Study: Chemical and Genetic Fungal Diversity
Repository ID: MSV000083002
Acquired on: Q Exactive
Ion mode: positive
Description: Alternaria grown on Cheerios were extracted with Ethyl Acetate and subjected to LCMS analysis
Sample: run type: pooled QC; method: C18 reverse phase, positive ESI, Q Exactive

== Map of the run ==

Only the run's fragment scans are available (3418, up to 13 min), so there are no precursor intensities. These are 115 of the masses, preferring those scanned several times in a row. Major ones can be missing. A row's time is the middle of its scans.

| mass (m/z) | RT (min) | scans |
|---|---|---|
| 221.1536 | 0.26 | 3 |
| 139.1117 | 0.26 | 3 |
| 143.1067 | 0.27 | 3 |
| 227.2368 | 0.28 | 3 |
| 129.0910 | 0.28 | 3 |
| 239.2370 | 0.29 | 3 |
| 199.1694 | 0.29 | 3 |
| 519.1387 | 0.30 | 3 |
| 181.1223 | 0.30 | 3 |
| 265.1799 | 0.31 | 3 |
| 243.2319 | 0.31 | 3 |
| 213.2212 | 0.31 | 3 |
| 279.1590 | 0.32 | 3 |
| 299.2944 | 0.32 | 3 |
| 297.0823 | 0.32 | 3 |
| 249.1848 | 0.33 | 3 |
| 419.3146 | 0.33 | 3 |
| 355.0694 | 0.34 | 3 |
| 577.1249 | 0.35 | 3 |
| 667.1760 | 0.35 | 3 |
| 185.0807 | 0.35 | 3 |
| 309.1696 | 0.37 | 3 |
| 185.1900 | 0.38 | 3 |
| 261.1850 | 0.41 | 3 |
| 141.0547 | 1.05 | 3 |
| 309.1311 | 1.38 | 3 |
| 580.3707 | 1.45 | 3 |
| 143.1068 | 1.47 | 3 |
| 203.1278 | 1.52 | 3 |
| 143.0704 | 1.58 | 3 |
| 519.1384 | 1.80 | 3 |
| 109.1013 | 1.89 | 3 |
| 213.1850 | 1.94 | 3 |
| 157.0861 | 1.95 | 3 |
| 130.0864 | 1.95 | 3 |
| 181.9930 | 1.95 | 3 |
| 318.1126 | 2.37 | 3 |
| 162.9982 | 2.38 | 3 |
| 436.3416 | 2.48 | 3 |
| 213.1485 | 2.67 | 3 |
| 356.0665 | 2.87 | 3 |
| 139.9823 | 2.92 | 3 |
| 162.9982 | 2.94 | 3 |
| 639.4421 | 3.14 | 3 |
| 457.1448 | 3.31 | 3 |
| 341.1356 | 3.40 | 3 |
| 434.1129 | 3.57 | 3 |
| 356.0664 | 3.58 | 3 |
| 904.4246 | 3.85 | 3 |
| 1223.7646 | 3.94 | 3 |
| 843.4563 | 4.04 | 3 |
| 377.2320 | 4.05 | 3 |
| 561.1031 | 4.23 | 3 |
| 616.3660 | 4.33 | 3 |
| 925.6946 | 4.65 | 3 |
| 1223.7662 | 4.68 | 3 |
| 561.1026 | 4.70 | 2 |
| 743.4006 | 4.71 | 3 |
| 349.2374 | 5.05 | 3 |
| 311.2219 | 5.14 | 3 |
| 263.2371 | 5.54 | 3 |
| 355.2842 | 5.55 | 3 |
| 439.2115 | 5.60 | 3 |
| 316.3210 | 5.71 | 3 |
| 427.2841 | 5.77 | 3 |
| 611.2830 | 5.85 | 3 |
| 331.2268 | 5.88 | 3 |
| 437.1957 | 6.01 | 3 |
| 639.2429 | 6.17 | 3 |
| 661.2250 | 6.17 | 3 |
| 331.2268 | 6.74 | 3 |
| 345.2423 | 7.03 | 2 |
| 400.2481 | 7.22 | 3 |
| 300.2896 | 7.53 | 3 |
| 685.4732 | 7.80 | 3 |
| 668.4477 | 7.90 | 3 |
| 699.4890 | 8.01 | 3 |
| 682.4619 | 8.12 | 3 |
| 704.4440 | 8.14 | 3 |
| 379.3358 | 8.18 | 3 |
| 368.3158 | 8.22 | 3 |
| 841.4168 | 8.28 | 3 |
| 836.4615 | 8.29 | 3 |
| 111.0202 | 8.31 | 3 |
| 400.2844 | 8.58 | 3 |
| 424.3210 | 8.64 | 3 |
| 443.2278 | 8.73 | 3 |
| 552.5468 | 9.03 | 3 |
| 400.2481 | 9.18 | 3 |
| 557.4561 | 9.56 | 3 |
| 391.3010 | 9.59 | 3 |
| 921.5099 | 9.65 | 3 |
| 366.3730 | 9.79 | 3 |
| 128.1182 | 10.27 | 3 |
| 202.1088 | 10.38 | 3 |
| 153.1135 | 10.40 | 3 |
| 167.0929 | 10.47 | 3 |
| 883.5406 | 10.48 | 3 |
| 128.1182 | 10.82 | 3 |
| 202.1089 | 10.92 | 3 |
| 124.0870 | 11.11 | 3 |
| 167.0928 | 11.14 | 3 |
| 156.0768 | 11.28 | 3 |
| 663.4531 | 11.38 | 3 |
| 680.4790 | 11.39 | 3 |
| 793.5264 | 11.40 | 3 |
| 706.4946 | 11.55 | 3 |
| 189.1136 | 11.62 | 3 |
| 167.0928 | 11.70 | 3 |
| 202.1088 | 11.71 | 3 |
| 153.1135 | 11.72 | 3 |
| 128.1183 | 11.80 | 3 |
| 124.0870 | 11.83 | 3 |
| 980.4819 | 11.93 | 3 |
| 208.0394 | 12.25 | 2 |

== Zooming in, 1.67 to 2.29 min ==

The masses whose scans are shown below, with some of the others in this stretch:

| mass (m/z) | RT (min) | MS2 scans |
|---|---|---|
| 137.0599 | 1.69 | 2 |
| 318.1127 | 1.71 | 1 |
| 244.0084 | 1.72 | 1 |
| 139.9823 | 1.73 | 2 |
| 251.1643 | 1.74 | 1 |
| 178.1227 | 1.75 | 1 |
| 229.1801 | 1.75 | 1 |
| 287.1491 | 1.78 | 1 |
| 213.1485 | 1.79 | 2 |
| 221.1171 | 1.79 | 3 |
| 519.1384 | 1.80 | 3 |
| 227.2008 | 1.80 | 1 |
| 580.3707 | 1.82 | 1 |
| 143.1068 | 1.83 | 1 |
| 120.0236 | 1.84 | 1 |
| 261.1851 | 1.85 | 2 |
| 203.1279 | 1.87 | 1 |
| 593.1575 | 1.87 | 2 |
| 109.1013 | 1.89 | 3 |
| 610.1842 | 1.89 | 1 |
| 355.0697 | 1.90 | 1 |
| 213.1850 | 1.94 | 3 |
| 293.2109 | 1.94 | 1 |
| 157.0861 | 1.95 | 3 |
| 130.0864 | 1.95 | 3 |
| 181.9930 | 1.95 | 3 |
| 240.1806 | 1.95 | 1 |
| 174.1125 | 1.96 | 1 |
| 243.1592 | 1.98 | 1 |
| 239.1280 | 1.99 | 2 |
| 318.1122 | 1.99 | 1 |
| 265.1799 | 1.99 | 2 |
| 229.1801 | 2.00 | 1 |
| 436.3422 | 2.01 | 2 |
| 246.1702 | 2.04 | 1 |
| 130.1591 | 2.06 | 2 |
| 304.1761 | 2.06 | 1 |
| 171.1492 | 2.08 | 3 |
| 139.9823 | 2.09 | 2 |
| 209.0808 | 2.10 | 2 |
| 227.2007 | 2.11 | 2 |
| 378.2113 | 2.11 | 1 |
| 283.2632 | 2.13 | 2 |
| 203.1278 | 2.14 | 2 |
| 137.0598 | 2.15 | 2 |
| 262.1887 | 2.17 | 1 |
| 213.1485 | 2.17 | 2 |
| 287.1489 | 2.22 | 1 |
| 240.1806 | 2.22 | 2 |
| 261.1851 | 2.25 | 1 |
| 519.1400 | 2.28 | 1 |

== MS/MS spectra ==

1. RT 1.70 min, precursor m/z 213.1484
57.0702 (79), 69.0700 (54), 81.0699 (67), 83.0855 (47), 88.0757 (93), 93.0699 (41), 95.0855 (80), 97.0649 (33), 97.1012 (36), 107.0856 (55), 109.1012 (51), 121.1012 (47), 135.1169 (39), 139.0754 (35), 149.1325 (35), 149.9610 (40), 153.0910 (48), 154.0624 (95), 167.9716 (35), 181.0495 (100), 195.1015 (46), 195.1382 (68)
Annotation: C12H21O3+; most likely C12H20O3 as [M+H]+. No structure assigned. Confidence 0.88.
Assigned peaks:
195.1382 = C12H19O2+
153.0910 = C9H13O2+
149.1325 = C11H17+
139.0754 = C8H11O2+
135.1169 = C10H15+
109.1012 = C8H13+
107.0856 = C8H11+
97.1012 = C7H13+
97.0649 = C6H9O+
95.0855 = C7H11+
93.0699 = C7H9+
83.0855 = C6H11+
81.0699 = C6H9+
69.0700 = C5H9+
57.0702 = C4H9+

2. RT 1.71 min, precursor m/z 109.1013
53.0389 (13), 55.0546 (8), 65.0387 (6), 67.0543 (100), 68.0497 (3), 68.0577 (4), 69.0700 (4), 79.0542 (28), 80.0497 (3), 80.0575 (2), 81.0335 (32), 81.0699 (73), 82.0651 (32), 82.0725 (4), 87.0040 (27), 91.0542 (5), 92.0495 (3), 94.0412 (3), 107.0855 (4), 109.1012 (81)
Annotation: Composition C8H13+; not identified further. Confidence 1.00.
Assigned peaks:
109.1012 = precursor
81.0699 = C6H9+
79.0542 = C6H7+
67.0543 = C5H7+
65.0387 = C5H5+
55.0546 = C4H7+
53.0389 = C4H5+

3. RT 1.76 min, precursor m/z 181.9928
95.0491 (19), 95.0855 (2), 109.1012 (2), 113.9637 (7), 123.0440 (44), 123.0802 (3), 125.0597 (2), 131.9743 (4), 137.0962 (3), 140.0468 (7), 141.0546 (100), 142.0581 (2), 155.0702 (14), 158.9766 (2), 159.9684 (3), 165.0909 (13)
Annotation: Formula: undetermined. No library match.

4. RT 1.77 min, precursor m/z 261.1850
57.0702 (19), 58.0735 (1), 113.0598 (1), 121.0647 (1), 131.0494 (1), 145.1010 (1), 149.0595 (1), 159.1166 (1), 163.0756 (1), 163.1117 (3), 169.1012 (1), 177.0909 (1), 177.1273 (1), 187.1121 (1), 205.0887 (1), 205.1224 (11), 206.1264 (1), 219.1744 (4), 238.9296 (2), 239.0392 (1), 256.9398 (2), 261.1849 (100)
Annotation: C17H25O2+; most likely C17H24O2 as [M+H]+. No structure assigned. Confidence 0.81.
Assigned peaks:
261.1849 = precursor
219.1744 = C15H23O+
205.1224 = C13H17O2+
187.1121 = C13H15O+
177.1273 = C12H17O+
177.0909 = C11H13O2+
163.1117 = C11H15O+
159.1166 = C12H15+
149.0595 = C9H9O2+
145.1010 = C11H13+
131.0494 = C9H7O+
57.0702 = C4H9+

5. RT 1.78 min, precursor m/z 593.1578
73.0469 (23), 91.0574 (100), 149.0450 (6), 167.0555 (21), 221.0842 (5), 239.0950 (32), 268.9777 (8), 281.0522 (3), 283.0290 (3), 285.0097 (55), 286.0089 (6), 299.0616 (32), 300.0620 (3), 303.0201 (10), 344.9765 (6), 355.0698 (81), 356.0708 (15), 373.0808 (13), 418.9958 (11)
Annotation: Reads as siloxane background ion. Confidence 0.95.

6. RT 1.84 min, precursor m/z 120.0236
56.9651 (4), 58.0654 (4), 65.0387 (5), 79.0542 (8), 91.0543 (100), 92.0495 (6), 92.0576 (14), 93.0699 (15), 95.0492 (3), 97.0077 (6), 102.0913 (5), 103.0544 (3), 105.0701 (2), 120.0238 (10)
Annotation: Formula: undetermined. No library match.

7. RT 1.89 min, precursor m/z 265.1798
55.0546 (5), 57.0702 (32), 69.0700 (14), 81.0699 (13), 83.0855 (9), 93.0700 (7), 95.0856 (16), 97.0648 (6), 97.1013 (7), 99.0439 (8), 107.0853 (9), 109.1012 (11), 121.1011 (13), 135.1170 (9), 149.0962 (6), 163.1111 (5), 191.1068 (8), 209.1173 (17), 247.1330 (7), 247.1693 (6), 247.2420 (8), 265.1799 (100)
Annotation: C16H25O3+; most likely C16H24O3 as [M+H]+. No structure assigned. Confidence 0.75.
Assigned peaks:
265.1799 = precursor
247.1693 = C16H23O2+
209.1173 = C12H17O3+
191.1068 = C12H15O2+
163.1111 = C11H15O+
149.0962 = C10H13O+
135.1170 = C10H15+
109.1012 = C8H13+
107.0853 = C8H11+
99.0439 = C5H7O2+
97.1013 = C7H13+
97.0648 = C6H9O+
95.0856 = C7H11+
93.0700 = C7H9+
83.0855 = C6H11+
81.0699 = C6H9+
69.0700 = C5H9+
57.0702 = C4H9+
55.0546 = C4H7+

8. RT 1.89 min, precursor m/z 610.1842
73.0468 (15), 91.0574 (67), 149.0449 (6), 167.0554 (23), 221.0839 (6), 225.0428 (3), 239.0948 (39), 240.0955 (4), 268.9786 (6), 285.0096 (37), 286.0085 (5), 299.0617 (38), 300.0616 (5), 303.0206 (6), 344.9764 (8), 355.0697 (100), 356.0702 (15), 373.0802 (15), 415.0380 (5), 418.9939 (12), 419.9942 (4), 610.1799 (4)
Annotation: Reads as siloxane background ion. Confidence 0.95.

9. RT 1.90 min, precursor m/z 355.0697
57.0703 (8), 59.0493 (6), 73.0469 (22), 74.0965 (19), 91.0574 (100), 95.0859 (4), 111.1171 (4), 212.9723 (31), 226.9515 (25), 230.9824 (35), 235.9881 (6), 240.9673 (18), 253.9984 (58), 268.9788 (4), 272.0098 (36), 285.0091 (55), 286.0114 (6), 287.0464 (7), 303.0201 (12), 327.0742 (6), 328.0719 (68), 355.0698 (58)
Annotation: By mass alone: 74.0965 C4H12N+, 59.0493 C3H7O+, 57.0703 C4H9+. Formula: undetermined. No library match.

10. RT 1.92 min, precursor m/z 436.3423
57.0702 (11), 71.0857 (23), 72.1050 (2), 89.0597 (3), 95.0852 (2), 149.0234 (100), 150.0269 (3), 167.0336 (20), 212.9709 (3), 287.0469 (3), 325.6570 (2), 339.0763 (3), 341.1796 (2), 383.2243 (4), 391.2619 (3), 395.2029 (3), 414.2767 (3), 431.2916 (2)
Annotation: C26H46NO4+; most likely C26H42O4 as [M+NH4]+. No structure assigned. Confidence 0.91. Class: Benzene and substituted derivatives.
Ranked candidates for C26H42O4 [M+NH4]+:
Dinonyl phthalate, CCCCCCCCCOC(=O)c1ccccc1C(=O)OCCCCCCCCC: 0.11
Octyl decyl phthalate, CCCCCCCCCCOC(=O)c1ccccc1C(=O)OCCCCCCCC: 0.05
1-O-heptyl 2-O-undecyl benzene-1,2-dicarboxylate, CCCCCCCCCCCOC(=O)c1ccccc1C(=O)OCCCCCCC: 0.04
bis(2-ethylheptyl) benzene-1,2-dicarboxylate, CCCCCC(CC)COC(=O)c1ccccc1C(=O)OCC(CC)CCCCC: 0.03
something else: 0.77
Assigned peaks:
167.0336 = C8H7O4+
149.0234 = C8H5O3+
71.0857 = C5H11+
57.0702 = C4H9+

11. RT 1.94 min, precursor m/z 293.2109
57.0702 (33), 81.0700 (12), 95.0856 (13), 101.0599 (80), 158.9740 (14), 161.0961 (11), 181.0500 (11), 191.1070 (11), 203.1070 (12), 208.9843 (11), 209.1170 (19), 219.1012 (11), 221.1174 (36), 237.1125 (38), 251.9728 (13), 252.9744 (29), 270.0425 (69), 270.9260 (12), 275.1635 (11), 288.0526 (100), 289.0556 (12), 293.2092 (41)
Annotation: Best ion formula, uncertain: C18H29O3+.

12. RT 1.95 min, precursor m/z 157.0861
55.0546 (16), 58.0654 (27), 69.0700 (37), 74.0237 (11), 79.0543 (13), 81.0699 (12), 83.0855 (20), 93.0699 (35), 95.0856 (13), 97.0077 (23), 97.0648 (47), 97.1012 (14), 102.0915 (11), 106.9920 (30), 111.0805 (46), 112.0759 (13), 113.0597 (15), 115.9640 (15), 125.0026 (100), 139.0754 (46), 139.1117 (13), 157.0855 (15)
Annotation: C8H13O3+; most likely C8H12O3 as [M+H]+. No structure assigned. Confidence 0.89.
Assigned peaks:
157.0855 = precursor
139.0754 = C8H11O2+
113.0597 = C6H9O2+
111.0805 = C7H11O+
97.0648 = C6H9O+
95.0856 = C7H11+
93.0699 = C7H9+
83.0855 = C6H11+
81.0699 = C6H9+
79.0543 = C6H7+
69.0700 = C5H9+
55.0546 = C4H7+

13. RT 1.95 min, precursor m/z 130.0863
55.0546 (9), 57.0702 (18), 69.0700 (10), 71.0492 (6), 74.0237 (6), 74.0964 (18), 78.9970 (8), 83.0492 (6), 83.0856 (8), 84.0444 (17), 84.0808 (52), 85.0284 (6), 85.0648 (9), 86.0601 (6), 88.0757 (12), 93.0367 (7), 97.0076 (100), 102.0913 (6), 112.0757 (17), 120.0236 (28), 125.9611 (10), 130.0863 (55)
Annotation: Composition C6H12NO2+; not identified further.

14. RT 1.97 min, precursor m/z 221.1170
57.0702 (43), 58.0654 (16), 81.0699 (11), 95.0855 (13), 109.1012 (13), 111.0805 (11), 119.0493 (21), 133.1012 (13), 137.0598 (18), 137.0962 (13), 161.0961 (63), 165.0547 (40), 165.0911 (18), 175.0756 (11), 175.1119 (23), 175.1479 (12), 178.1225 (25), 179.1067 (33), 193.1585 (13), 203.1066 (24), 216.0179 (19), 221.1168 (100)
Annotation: Composition C13H17O3+; not identified further. Confidence 0.99.
Assigned peaks:
221.1168 = precursor
203.1066 = C13H15O2+
179.1067 = C11H15O2+
175.1119 = C12H15O+
175.0756 = C11H11O2+
165.0911 = C10H13O2+
165.0547 = C9H9O3+
161.0961 = C11H13O+
137.0962 = C9H13O+
137.0598 = C8H9O2+
133.1012 = C10H13+
119.0493 = C8H7O+
111.0805 = C7H11O+
109.1012 = C8H13+
95.0855 = C7H11+
81.0699 = C6H9+
57.0702 = C4H9+

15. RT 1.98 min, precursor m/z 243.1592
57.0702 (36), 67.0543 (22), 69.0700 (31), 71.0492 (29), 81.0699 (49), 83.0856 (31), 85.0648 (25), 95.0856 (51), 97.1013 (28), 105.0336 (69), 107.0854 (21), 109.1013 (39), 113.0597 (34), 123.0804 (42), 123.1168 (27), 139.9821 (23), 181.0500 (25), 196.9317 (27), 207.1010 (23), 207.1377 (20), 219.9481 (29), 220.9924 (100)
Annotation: Composition C13H23O4+; not identified further. Another ion of the same compound would help confirm this. Confidence 0.98.
Assigned peaks:
207.1377 = C13H19O2+
123.1168 = C9H15+
123.0804 = C8H11O+
113.0597 = C6H9O2+
109.1013 = C8H13+
107.0854 = C8H11+
105.0336 = C7H5O+
97.1013 = C7H13+
95.0856 = C7H11+
85.0648 = C5H9O+
83.0856 = C6H11+
81.0699 = C6H9+
71.0492 = C4H7O+
69.0700 = C5H9+
67.0543 = C5H7+
57.0702 = C4H9+

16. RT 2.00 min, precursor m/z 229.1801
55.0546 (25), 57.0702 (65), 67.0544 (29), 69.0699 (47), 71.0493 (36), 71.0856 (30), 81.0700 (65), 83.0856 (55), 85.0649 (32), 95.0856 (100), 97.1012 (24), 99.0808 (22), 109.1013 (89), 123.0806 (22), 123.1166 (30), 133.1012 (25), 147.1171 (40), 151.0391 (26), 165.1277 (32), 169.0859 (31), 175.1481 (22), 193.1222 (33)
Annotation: C13H25O3+; most likely C13H24O3 as [M+H]+. No structure assigned. Confidence 0.88.
Assigned peaks:
175.1481 = C13H19+
165.1277 = C11H17O+
147.1171 = C11H15+
133.1012 = C10H13+
123.1166 = C9H15+
123.0806 = C8H11O+
109.1013 = C8H13+
99.0808 = C6H11O+
97.1012 = C7H13+
95.0856 = C7H11+
85.0649 = C5H9O+
83.0856 = C6H11+
81.0700 = C6H9+
71.0856 = C5H11+
71.0493 = C4H7O+
69.0699 = C5H9+
67.0544 = C5H7+
57.0702 = C4H9+
55.0546 = C4H7+

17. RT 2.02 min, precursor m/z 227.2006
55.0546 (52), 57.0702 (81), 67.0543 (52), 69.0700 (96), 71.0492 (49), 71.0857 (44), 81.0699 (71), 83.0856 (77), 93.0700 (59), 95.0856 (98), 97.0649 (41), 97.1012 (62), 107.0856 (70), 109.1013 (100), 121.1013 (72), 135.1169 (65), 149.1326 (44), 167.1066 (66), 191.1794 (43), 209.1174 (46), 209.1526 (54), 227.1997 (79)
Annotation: C14H27O2+; most likely C14H26O2 as [M+H]+. No structure assigned. Confidence 0.94. Class: Fatty Acyls.
Assigned peaks:
227.1997 = precursor
191.1794 = C14H23+
149.1326 = C11H17+
109.1013 = C8H13+
107.0856 = C8H11+
97.1012 = C7H13+
97.0649 = C6H9O+
95.0856 = C7H11+
93.0700 = C7H9+
83.0856 = C6H11+
81.0699 = C6H9+
71.0857 = C5H11+
71.0492 = C4H7O+
69.0700 = C5H9+
67.0543 = C5H7+
57.0702 = C4H9+
55.0546 = C4H7+

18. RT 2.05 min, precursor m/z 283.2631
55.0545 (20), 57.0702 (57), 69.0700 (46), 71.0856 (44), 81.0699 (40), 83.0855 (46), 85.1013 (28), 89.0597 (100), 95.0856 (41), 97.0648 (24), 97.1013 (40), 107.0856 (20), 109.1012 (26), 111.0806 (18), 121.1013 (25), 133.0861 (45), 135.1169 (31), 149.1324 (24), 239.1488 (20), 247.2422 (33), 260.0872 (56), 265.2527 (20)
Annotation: Composition C18H35O2+; not identified further. Confidence 1.00.
Assigned peaks:
265.2527 = C18H33O+
247.2422 = C18H31+
149.1324 = C11H17+
135.1169 = C10H15+
111.0806 = C7H11O+
109.1012 = C8H13+
107.0856 = C8H11+
97.1013 = C7H13+
97.0648 = C6H9O+
95.0856 = C7H11+
85.1013 = C6H13+
83.0855 = C6H11+
81.0699 = C6H9+
71.0856 = C5H11+
69.0700 = C5H9+
57.0702 = C4H9+
55.0545 = C4H7+

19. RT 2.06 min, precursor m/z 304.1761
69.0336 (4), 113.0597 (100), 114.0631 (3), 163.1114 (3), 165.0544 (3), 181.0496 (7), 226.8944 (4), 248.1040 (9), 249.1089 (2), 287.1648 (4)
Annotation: C14H26NO6+; most likely C14H22O6 as [M+NH4]+. No structure assigned. Confidence 0.90.
Ranked candidates for C14H22O6 [M+NH4]+:
C=C(C)C(=O)OCCOCCOCCOC(=O)C(=C)C: 0.61
something else: 0.39
Assigned peaks:
113.0597 = C6H9O2+

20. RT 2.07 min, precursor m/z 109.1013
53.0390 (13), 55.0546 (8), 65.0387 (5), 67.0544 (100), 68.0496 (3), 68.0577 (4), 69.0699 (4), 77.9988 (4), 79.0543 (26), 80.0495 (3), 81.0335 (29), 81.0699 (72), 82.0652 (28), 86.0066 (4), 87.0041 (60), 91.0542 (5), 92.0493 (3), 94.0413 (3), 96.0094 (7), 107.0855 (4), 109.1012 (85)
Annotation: Composition C8H13+; not identified further. Confidence 1.00.
Assigned peaks:
109.1012 = precursor
81.0699 = C6H9+
79.0543 = C6H7+
69.0699 = C5H9+
67.0544 = C5H7+
65.0387 = C5H5+
55.0546 = C4H7+
53.0390 = C4H5+

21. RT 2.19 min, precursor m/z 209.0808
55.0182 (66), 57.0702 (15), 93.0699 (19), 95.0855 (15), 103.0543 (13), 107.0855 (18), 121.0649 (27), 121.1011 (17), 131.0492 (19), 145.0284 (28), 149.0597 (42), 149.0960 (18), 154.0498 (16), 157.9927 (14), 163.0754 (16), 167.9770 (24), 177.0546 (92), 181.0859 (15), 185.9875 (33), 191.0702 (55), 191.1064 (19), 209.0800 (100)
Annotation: Composition C11H13O4+; not identified further. Possibly formed in the source. Confidence 1.00.
Assigned peaks:
209.0800 = precursor
191.0702 = C11H11O3+
181.0859 = C10H13O3+
177.0546 = C10H9O3+
163.0754 = C10H11O2+
149.0597 = C9H9O2+
145.0284 = C9H5O2+
131.0492 = C9H7O+
121.0649 = C8H9O+
107.0855 = C8H11+
103.0543 = C8H7+
95.0855 = C7H11+
93.0699 = C7H9+
57.0702 = C4H9+
55.0182 = C3H3O+

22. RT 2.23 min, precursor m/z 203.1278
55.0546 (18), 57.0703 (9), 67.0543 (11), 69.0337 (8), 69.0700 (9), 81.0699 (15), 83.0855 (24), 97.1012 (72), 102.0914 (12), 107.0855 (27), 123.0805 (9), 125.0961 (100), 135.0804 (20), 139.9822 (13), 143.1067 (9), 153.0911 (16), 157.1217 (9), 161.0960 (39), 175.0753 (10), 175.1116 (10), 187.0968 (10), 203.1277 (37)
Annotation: C10H19O4+; most likely C10H18O4 as [M+H]+. No structure assigned. Confidence 0.97.
Ranked candidates for C10H18O4 [M+H]+:
COC(=O)CCCCCCCC(=O)O: 0.26
Sebacic acid, O=C(O)CCCCCCCCC(=O)O: 0.12
something else: 0.62
Assigned peaks:
203.1277 = precursor
187.0968 = C9H15O4+
157.1217 = C9H17O2+
153.0911 = C9H13O2+
143.1067 = C8H15O2+
135.0804 = C9H11O+
125.0961 = C8H13O+
123.0805 = C8H11O+
107.0855 = C8H11+
97.1012 = C7H13+
83.0855 = C6H11+
81.0699 = C6H9+
69.0700 = C5H9+
69.0337 = C4H5O+
67.0543 = C5H7+
57.0703 = C4H9+
55.0546 = C4H7+

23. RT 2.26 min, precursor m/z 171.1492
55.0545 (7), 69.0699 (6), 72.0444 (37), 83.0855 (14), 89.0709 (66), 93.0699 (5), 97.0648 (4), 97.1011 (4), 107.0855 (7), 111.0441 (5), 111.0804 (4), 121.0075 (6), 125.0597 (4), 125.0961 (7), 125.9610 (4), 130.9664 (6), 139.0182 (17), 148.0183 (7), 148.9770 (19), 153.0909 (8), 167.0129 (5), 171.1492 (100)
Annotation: C9H19N2O+; most likely C9H18N2O as [M+H]+. No structure assigned. Confidence 0.91.
Assigned peaks:
171.1492 = precursor
125.0961 = C8H13O+
111.0804 = C7H11O+
107.0855 = C8H11+
97.1011 = C7H13+
97.0648 = C6H9O+
93.0699 = C7H9+
89.0709 = C3H9N2O+
83.0855 = C6H11+
72.0444 = C3H6NO+
69.0699 = C5H9+
55.0545 = C4H7+

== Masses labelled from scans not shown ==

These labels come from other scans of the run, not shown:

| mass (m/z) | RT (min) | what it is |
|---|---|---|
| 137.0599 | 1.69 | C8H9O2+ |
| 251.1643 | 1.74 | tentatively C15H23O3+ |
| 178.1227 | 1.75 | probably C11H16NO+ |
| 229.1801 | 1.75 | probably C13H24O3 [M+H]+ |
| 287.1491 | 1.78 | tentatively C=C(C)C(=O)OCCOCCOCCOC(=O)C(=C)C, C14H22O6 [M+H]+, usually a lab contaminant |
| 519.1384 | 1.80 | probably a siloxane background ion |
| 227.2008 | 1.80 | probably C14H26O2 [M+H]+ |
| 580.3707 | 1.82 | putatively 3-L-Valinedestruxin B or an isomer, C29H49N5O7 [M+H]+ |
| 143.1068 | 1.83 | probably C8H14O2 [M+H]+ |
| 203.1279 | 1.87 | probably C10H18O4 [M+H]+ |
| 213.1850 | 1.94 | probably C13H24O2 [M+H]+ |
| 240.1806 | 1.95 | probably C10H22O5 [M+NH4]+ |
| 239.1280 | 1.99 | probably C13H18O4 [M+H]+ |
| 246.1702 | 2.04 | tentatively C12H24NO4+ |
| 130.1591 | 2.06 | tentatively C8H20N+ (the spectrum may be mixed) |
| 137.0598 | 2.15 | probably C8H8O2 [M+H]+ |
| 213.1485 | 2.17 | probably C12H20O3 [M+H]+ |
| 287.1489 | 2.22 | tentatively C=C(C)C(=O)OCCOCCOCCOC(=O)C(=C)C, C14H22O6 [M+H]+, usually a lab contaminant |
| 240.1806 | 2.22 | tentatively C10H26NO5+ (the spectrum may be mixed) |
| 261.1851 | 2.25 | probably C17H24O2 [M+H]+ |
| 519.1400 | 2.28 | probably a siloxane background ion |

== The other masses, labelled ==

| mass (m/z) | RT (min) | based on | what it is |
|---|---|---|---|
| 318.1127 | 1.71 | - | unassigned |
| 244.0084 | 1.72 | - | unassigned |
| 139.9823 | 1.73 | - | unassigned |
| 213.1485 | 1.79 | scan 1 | probably C12H20O3 [M+H]+ |
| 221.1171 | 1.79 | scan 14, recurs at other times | C13H17O3+ (perhaps background, or a peak's tail) |
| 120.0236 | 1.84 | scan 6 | unassigned |
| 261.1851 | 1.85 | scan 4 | probably C17H24O2 [M+H]+ |
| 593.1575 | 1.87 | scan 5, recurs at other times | probably a siloxane background ion (perhaps background, or a peak's tail) |
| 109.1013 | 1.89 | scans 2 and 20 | C8H13+ |
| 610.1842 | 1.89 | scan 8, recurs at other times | probably a siloxane background ion (perhaps background, or a peak's tail) |
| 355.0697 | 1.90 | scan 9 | unassigned |
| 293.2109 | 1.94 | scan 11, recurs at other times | tentatively C18H29O3+ (perhaps background, or a peak's tail) |
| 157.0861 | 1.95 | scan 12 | probably C8H12O3 [M+H]+ |
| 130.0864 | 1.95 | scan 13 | probably C6H12NO2+ |
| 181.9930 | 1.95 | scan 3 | unassigned |
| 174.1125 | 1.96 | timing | probably [M+NH4]+ of the molecule that gives 157.0861 (C8H12O3) |
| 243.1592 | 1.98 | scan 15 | probably C13H23O4+ |
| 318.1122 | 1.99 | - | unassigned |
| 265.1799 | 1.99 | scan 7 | probably C16H24O3 [M+H]+ |
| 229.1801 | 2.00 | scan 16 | probably C13H24O3 [M+H]+ |
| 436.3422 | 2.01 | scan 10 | probably C26H42O4 [M+NH4]+ |
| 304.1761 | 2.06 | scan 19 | probably C14H22O6 [M+NH4]+ |
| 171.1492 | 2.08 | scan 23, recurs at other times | probably C9H18N2O [M+H]+ (perhaps background, or a peak's tail) |
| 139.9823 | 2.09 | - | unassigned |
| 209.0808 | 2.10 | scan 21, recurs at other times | C11H13O4+ (perhaps background, or a peak's tail) |
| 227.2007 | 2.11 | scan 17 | probably C14H26O2 [M+H]+ |
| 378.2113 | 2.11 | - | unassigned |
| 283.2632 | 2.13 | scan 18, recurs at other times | C18H35O2+ (perhaps background, or a peak's tail) |
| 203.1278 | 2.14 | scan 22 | probably C10H18O4 [M+H]+ |
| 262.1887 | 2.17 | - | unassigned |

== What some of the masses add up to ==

- At 1.95 min, 2 masses probably come from one molecule, C8H12O3: 157.0861 [M+H]+ and 174.1125 [M+NH4]+.